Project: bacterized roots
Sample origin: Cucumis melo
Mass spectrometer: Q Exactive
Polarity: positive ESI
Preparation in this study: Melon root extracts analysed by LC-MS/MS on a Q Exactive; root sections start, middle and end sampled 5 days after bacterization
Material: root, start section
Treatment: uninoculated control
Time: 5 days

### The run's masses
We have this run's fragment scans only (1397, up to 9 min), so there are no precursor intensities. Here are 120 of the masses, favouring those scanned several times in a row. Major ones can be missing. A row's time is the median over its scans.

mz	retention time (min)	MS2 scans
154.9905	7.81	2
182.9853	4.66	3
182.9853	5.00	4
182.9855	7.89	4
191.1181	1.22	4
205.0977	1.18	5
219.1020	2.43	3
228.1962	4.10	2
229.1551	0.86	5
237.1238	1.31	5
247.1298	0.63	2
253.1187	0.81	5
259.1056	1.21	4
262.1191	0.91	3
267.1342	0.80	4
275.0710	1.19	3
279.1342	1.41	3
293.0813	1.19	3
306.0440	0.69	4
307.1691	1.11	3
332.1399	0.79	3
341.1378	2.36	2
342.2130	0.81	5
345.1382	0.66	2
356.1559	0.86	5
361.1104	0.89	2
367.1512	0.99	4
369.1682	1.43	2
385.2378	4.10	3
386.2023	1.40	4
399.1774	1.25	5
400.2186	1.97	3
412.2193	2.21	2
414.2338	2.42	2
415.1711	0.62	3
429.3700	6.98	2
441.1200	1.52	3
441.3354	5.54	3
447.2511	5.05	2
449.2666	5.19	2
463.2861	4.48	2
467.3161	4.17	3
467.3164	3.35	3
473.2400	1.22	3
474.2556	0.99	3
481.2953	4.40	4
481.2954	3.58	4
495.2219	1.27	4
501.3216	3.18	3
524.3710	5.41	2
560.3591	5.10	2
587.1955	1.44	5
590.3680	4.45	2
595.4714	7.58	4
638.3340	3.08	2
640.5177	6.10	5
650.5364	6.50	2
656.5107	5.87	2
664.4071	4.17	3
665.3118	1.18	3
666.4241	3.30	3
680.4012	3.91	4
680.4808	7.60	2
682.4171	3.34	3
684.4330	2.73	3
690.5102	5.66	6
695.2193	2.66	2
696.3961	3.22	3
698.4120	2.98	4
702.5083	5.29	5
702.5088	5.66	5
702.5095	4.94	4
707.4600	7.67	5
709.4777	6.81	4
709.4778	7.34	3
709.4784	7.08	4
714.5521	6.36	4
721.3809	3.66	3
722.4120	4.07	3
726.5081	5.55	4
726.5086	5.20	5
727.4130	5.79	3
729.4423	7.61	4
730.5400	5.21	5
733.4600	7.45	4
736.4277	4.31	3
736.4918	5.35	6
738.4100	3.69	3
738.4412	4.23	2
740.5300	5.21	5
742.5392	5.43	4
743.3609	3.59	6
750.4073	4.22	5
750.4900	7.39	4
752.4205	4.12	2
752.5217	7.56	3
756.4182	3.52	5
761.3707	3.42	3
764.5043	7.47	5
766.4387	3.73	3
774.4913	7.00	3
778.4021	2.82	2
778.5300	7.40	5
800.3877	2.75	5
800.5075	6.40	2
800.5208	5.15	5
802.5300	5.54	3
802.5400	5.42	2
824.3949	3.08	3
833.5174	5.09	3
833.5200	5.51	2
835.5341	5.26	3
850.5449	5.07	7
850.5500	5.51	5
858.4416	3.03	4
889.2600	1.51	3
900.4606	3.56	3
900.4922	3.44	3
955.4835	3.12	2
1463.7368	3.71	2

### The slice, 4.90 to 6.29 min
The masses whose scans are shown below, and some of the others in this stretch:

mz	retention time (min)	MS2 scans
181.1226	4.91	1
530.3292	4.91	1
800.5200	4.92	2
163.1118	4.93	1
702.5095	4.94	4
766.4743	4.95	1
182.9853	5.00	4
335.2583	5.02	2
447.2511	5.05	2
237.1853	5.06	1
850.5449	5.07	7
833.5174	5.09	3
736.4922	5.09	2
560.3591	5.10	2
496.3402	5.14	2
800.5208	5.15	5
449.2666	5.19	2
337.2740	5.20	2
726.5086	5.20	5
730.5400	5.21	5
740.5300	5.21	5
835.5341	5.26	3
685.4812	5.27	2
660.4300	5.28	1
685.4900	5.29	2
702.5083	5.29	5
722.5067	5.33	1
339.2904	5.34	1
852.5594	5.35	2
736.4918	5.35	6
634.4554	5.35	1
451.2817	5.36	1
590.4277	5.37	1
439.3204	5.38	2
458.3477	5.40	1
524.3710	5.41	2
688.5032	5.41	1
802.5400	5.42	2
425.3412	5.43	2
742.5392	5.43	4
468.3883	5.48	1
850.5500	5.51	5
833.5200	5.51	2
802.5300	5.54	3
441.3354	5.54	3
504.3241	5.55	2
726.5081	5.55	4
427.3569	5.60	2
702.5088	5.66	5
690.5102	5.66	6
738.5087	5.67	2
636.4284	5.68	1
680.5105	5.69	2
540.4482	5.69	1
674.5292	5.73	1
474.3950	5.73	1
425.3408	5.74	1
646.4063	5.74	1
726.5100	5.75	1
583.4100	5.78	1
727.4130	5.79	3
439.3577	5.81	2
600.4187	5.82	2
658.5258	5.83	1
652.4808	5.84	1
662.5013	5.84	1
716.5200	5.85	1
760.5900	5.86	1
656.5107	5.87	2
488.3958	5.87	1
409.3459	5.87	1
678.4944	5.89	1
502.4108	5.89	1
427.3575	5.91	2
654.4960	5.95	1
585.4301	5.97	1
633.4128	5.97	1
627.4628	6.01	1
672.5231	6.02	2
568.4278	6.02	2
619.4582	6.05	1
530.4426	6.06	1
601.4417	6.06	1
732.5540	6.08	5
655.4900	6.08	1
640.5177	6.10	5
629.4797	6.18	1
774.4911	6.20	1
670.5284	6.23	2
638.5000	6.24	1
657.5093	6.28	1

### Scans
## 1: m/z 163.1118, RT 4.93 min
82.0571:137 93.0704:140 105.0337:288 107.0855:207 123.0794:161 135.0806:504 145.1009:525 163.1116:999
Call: Mass differences fit H2O to 145.1009, C2H4 to 135.0806. Ion C11H15O+, likely [M+H]+ of C11H14O; structure open.

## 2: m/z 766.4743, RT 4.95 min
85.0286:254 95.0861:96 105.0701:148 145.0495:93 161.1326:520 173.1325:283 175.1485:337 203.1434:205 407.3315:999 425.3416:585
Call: Ion C41H68NO12+, likely [M+NH4]+ of C41H64O12; structure open.

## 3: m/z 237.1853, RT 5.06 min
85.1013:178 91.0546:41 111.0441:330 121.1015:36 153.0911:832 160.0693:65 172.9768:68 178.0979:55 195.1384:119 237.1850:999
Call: Mass differences fit C3H6 to 195.1384. Likely CCCCCCc1c(O)cc(CCC)cc1O (C15H24O2, [M+H]+).
Structure candidates for C15H24O2 [M+H]+, most likely first:
  CCCCCCc1c(O)cc(CCC)cc1O, p=90%
  other, p=10%

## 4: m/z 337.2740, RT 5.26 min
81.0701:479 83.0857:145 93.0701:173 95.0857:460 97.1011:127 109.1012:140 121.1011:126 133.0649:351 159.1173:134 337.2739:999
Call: The ion is C21H37O3+. Likely class: Steroids and steroid derivatives.

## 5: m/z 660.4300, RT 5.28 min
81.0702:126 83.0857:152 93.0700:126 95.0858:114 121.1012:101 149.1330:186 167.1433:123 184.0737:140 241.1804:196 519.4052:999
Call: By mass alone: 167.1433 C11H19O+, 149.1330 C11H17+, 93.0700 C7H9+, 83.0857 C6H11+, 81.0702 C6H9+. Ranked ion formulas (unconfirmed): C34H62NO11+, score 0.20. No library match.

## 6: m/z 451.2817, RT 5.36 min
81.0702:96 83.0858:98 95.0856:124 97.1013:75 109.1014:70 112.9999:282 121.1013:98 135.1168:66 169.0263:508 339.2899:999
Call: [M+H]+ of C22H43O7P; a weak lead is CCCCCCCCC=CCCCCCCCC(=O)OCC(O)COP(=O)(O)OC or something close to it.

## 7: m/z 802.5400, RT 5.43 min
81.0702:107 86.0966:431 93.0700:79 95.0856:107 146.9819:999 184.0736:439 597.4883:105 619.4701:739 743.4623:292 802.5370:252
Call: Ion C44H78NNaO8P+, likely [M+Na]+ of C44H78NO8P; structure open. Likely class: Glycerophospholipids.

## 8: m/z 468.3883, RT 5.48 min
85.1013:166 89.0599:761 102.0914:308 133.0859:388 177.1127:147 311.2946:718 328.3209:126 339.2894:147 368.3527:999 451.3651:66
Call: The ion is C24H54NO7+.

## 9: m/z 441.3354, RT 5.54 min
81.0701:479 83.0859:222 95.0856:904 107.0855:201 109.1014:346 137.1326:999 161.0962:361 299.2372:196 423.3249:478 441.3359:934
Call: Ion formula probably C29H45O3+. Another ion of the same compound would help confirm this.

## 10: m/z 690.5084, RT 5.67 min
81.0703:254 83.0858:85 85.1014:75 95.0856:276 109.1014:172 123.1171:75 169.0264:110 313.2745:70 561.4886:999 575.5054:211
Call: The ion is C37H73NO8P+.

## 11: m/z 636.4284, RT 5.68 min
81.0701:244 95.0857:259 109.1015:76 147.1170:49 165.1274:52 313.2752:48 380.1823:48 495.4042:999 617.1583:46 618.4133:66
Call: The ion is C32H63NO9P+.

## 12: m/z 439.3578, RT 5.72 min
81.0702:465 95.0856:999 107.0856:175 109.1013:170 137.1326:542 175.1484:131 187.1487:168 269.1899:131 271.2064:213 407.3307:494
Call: Peaks explained: 407.3307 C29H43O+, 271.2064 C19H27O+, 137.1326 C10H17+, 107.0856 C8H11+, 95.0856 C7H11+, 81.0702 C6H9+. The ion is C30H47O2+.

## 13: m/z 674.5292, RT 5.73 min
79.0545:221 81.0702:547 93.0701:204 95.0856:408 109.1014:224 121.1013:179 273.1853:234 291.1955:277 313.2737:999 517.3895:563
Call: By mass alone: 109.1014 C8H13+, 95.0856 C7H11+, 93.0701 C7H9+, 81.0702 C6H9+, 79.0545 C6H7+. No confident formula. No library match.

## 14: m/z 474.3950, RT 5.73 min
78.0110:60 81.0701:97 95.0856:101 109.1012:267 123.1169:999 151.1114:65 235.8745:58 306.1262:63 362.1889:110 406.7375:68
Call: Assigned ions: 123.1169 C9H15+, 109.1012 C8H13+, 95.0856 C7H11+, 81.0701 C6H9+. The ion is C30H52NO3+.

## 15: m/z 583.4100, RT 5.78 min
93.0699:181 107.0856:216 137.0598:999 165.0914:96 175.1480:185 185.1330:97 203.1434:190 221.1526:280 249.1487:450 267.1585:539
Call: By mass alone: 107.0856 C8H11+, 93.0699 C7H9+. Ranked ion formulas (unconfirmed): C35H55N2O5+, score 0.16. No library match.

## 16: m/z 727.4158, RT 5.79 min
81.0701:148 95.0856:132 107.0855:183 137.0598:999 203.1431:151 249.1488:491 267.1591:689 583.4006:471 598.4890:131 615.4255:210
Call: By mass alone: 107.0855 C8H11+, 95.0856 C7H11+, 81.0701 C6H9+. No confident formula. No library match.

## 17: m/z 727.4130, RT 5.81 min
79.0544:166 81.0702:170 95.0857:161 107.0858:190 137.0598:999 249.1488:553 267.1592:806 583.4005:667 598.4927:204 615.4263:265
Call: By mass alone: 107.0858 C8H11+, 95.0857 C7H11+, 81.0702 C6H9+, 79.0544 C6H7+. No confident formula. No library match.

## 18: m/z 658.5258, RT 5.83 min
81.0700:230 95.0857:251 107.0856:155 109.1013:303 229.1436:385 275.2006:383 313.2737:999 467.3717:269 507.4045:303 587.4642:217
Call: Ion C37H72NO8+, likely [M+NH4]+ of C37H68O8; structure open.

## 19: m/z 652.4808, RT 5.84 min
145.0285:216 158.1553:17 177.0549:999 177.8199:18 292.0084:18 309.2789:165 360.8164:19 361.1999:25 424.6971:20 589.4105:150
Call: Fragments: 177.0549 C10H9O3+, 145.0285 C9H5O2+. Ion C37H66NO8+, likely [M+NH4]+ of C37H62O8; structure open.
Structure candidates for C37H62O8 [M+NH4]+, most likely first:
  COc1cc(C=CC(=O)OCCCCCCCCCCCCCCCCCCCCCCCC(=O)OCC(O)CO)ccc1O, p=48%
  other, p=52%

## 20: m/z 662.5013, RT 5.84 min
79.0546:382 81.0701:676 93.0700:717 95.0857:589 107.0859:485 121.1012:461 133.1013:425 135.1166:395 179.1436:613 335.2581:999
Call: Ion C39H68NO7+, likely [M+NH4]+ of C39H64O7; structure open.

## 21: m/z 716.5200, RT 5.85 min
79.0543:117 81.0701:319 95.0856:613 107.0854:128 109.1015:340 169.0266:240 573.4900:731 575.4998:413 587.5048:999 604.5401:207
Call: Level 3: PE 34:2 | C39H74NO8P | [M+H]+.

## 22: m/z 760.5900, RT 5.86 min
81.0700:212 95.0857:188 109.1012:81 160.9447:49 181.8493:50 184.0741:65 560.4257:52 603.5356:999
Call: By mass alone: 109.1012 C8H13+, 95.0857 C7H11+, 81.0700 C6H9+. No confident formula. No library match.

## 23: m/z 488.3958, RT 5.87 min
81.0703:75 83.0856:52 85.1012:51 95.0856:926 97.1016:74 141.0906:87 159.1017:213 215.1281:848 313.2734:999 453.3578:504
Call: Fragment formulas: 453.3578 C27H49O5+, 313.2734 C19H37O3+, 215.1281 C11H19O4+, 159.1017 C8H15O3+, 141.0906 C8H13O2+, 95.0856 C7H11+. The ion is C27H54NO6+.

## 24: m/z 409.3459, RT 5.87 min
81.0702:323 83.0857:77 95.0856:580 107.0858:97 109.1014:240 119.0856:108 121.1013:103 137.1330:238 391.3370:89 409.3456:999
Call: Ion formula probably C29H45O+. Another ion of the same compound would help confirm this.

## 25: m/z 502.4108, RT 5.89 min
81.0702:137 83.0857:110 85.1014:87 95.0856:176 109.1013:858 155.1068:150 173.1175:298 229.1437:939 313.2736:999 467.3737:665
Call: Ion formula probably C28H56NO6+.

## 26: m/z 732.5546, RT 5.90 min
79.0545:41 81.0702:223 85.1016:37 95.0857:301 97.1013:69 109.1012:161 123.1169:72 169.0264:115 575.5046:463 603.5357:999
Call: Peaks explained: 603.5357 C39H71O4+, 575.5046 C37H67O4+, 95.0857 C7H11+. Ion C40H79NO8P+, likely [M+NH4]+ of C40H75O8P; structure open. Likely class: Glycerophospholipids.

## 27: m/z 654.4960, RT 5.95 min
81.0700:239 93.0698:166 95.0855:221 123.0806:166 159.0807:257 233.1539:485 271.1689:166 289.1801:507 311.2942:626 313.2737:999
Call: Ion C37H68NO8+, likely [M+NH4]+ of C37H64O8; structure open.

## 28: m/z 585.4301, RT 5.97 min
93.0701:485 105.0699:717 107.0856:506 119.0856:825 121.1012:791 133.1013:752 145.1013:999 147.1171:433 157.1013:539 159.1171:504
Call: Formula C40H56O3, ion [M+H]+. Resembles Antheraxanthin (CC(C=CC=C(C)C=CC1=C(C)CC(O)CC1(C)C)=CC=CC=C(C)C=CC=C(C)C=CC12OC1(C)CC(O)CC2(C)C) but not peak for peak; possibly an isomer.

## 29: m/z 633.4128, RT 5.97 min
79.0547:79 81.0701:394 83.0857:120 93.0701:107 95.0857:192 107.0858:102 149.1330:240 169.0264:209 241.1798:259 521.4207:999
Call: Tentatively the lipid PA 30:2;O (C33H61O9P, [M+H]+).

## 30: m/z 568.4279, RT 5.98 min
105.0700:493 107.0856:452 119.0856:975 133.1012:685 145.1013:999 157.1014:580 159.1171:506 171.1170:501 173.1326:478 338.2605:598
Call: By mass alone: 159.1171 C12H15+, 157.1014 C12H13+, 145.1013 C11H13+, 133.1012 C10H13+, 119.0856 C9H11+. Ranked ion formulas (unconfirmed): C36H59NO2P+, score 0.13. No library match.

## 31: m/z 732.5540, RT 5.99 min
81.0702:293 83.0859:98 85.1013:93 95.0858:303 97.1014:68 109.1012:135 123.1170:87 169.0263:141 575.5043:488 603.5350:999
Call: Ion C40H79NO8P+, likely [M+NH4]+ of C40H75O8P; structure open.

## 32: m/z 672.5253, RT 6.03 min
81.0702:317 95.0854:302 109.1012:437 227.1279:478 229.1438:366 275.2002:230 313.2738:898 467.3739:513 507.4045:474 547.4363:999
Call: By mass alone: 109.1012 C8H13+, 95.0854 C7H11+, 81.0702 C6H9+. No confident formula. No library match.

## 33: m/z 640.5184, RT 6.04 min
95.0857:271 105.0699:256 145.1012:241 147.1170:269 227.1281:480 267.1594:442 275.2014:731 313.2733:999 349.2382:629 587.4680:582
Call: Ion formula probably C37H70NO7+.

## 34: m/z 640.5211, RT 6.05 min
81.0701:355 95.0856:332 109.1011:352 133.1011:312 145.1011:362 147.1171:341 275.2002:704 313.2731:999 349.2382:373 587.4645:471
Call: By mass alone: 147.1171 C11H15+, 145.1011 C11H13+, 109.1011 C8H13+, 95.0856 C7H11+, 81.0701 C6H9+. No confident formula. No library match.

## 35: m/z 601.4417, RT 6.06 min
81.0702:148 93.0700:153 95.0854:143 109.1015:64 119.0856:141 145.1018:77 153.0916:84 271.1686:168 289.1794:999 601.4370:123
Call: By mass alone: 153.0916 C9H13O2+, 119.0856 C9H11+, 95.0854 C7H11+, 93.0700 C7H9+, 81.0702 C6H9+. No confident formula. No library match.

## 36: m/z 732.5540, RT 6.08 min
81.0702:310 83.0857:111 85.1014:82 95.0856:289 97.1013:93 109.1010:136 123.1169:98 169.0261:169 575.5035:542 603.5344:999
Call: Ion C40H79NO8P+, likely [M+NH4]+ of C40H75O8P; structure open.

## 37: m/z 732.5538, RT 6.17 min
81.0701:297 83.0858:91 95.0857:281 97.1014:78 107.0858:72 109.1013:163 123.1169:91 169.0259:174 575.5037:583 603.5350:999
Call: Ion C40H79NO8P+, likely [M+NH4]+ of C40H75O8P; structure open.

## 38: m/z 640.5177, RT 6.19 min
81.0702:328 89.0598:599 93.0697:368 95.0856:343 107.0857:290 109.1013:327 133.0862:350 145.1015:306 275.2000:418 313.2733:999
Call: Ion formula probably C37H70NO7+.

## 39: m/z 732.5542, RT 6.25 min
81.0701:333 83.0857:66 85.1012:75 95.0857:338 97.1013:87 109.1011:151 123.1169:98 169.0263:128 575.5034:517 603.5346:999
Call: Ion C40H79NO8P+, likely [M+NH4]+ of C40H75O8P; structure open. Likely class: Glycerophospholipids.

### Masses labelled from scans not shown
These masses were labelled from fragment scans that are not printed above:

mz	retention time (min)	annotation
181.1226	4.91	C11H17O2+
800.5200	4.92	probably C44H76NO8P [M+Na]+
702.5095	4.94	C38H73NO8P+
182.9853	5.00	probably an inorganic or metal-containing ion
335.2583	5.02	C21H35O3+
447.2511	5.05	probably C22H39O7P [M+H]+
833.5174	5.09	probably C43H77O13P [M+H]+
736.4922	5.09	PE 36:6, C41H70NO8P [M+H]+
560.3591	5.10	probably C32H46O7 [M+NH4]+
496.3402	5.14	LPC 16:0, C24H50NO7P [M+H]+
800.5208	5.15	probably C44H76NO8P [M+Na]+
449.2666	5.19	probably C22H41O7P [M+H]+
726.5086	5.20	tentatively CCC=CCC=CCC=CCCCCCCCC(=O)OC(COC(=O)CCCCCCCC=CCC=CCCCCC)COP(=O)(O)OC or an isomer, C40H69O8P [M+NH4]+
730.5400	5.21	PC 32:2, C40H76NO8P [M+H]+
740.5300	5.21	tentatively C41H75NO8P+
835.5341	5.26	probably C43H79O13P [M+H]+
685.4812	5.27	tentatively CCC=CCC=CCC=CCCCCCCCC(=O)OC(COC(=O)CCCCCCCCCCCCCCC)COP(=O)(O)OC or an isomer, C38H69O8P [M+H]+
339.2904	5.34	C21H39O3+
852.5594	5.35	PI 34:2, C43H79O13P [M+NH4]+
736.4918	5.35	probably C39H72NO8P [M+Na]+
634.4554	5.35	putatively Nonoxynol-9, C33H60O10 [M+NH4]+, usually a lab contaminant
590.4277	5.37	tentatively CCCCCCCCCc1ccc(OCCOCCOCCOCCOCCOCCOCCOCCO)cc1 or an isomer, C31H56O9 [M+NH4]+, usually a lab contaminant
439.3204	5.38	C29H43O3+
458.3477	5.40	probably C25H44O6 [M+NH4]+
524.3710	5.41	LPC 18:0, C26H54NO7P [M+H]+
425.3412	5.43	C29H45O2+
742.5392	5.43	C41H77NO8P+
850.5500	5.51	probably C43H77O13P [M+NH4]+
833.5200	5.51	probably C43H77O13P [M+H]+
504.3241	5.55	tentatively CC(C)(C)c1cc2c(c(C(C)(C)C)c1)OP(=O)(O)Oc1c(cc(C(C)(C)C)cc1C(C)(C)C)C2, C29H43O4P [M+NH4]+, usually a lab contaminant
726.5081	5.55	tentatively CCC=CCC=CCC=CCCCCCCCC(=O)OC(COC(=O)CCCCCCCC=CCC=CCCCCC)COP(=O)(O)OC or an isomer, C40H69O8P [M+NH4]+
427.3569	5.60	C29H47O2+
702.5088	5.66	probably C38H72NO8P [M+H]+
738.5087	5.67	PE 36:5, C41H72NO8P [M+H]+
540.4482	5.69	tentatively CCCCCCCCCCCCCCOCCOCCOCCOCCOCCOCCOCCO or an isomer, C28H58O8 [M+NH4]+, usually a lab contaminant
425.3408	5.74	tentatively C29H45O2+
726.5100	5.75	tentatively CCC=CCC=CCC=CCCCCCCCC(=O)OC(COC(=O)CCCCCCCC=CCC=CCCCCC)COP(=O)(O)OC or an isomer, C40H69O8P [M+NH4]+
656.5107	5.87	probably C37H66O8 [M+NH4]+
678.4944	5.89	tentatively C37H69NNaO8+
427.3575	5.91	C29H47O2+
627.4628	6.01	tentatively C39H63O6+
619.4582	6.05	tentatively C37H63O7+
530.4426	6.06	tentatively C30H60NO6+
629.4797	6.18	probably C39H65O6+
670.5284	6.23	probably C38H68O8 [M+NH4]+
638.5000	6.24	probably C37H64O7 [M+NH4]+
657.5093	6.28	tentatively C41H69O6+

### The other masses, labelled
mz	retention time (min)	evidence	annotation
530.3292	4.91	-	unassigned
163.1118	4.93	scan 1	probably C11H14O [M+H]+
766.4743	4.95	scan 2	probably C41H64O12 [M+NH4]+
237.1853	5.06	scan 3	likely CCCCCCc1c(O)cc(CCC)cc1O, C15H24O2 [M+H]+
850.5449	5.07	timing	probably [M+NH4]+ of the molecule that gives 833.5174 (C43H77O13P)
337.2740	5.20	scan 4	C21H37O3+
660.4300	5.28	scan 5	unassigned
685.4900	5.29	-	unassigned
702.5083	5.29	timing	probably [M+NH4]+ of the molecule that gives 685.4812 (C38H69O8P)
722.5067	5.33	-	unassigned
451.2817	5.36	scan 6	tentatively CCCCCCCCC=CCCCCCCCC(=O)OCC(O)COP(=O)(O)OC or an isomer, C22H43O7P [M+H]+
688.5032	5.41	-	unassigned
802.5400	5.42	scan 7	probably C44H78NO8P [M+Na]+
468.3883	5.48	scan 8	C24H54NO7+
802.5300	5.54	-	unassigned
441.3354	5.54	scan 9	tentatively C29H45O3+
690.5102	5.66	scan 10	C37H73NO8P+
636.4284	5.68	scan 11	C32H63NO9P+
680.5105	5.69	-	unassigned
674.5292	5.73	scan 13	unassigned
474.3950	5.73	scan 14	C30H52NO3+
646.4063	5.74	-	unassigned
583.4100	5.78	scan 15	unassigned
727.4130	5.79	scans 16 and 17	unassigned
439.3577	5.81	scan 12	C30H47O2+
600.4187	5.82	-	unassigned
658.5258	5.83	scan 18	probably C37H68O8 [M+NH4]+
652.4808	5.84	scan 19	probably C37H62O8 [M+NH4]+
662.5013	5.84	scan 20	probably C39H64O7 [M+NH4]+
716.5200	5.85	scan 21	PE 34:2, C39H74NO8P [M+H]+
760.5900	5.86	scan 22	unassigned
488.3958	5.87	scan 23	C27H54NO6+
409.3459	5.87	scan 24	tentatively C29H45O+
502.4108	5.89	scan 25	tentatively C28H56NO6+
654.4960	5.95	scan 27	probably C37H64O8 [M+NH4]+
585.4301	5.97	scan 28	tentatively Antheraxanthin or an isomer, C40H56O3 [M+H]+
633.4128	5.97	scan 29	tentatively PA 30:2;O, C33H61O9P [M+H]+
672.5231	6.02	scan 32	unassigned
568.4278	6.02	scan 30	unassigned
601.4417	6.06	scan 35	unassigned
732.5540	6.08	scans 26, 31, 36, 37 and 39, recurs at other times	probably C40H75O8P [M+NH4]+ (perhaps background, or a peak's tail)
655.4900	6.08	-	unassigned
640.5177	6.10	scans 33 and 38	tentatively C37H70NO7+
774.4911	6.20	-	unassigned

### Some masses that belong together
- At 5.09 min, 2 masses probably come from one molecule, C43H77O13P: 833.5174 [M+H]+ and 850.5449 [M+NH4]+.
- At 5.27 min, 2 masses probably come from one molecule, tentatively CCC=CCC=CCC=CCCCCCCCC(=O)OC(COC(=O)CCCCCCCCCCCCCCC)COP(=O)(O)OC or an isomer (C38H69O8P): 685.4812 [M+H]+ and 702.5083 [M+NH4]+.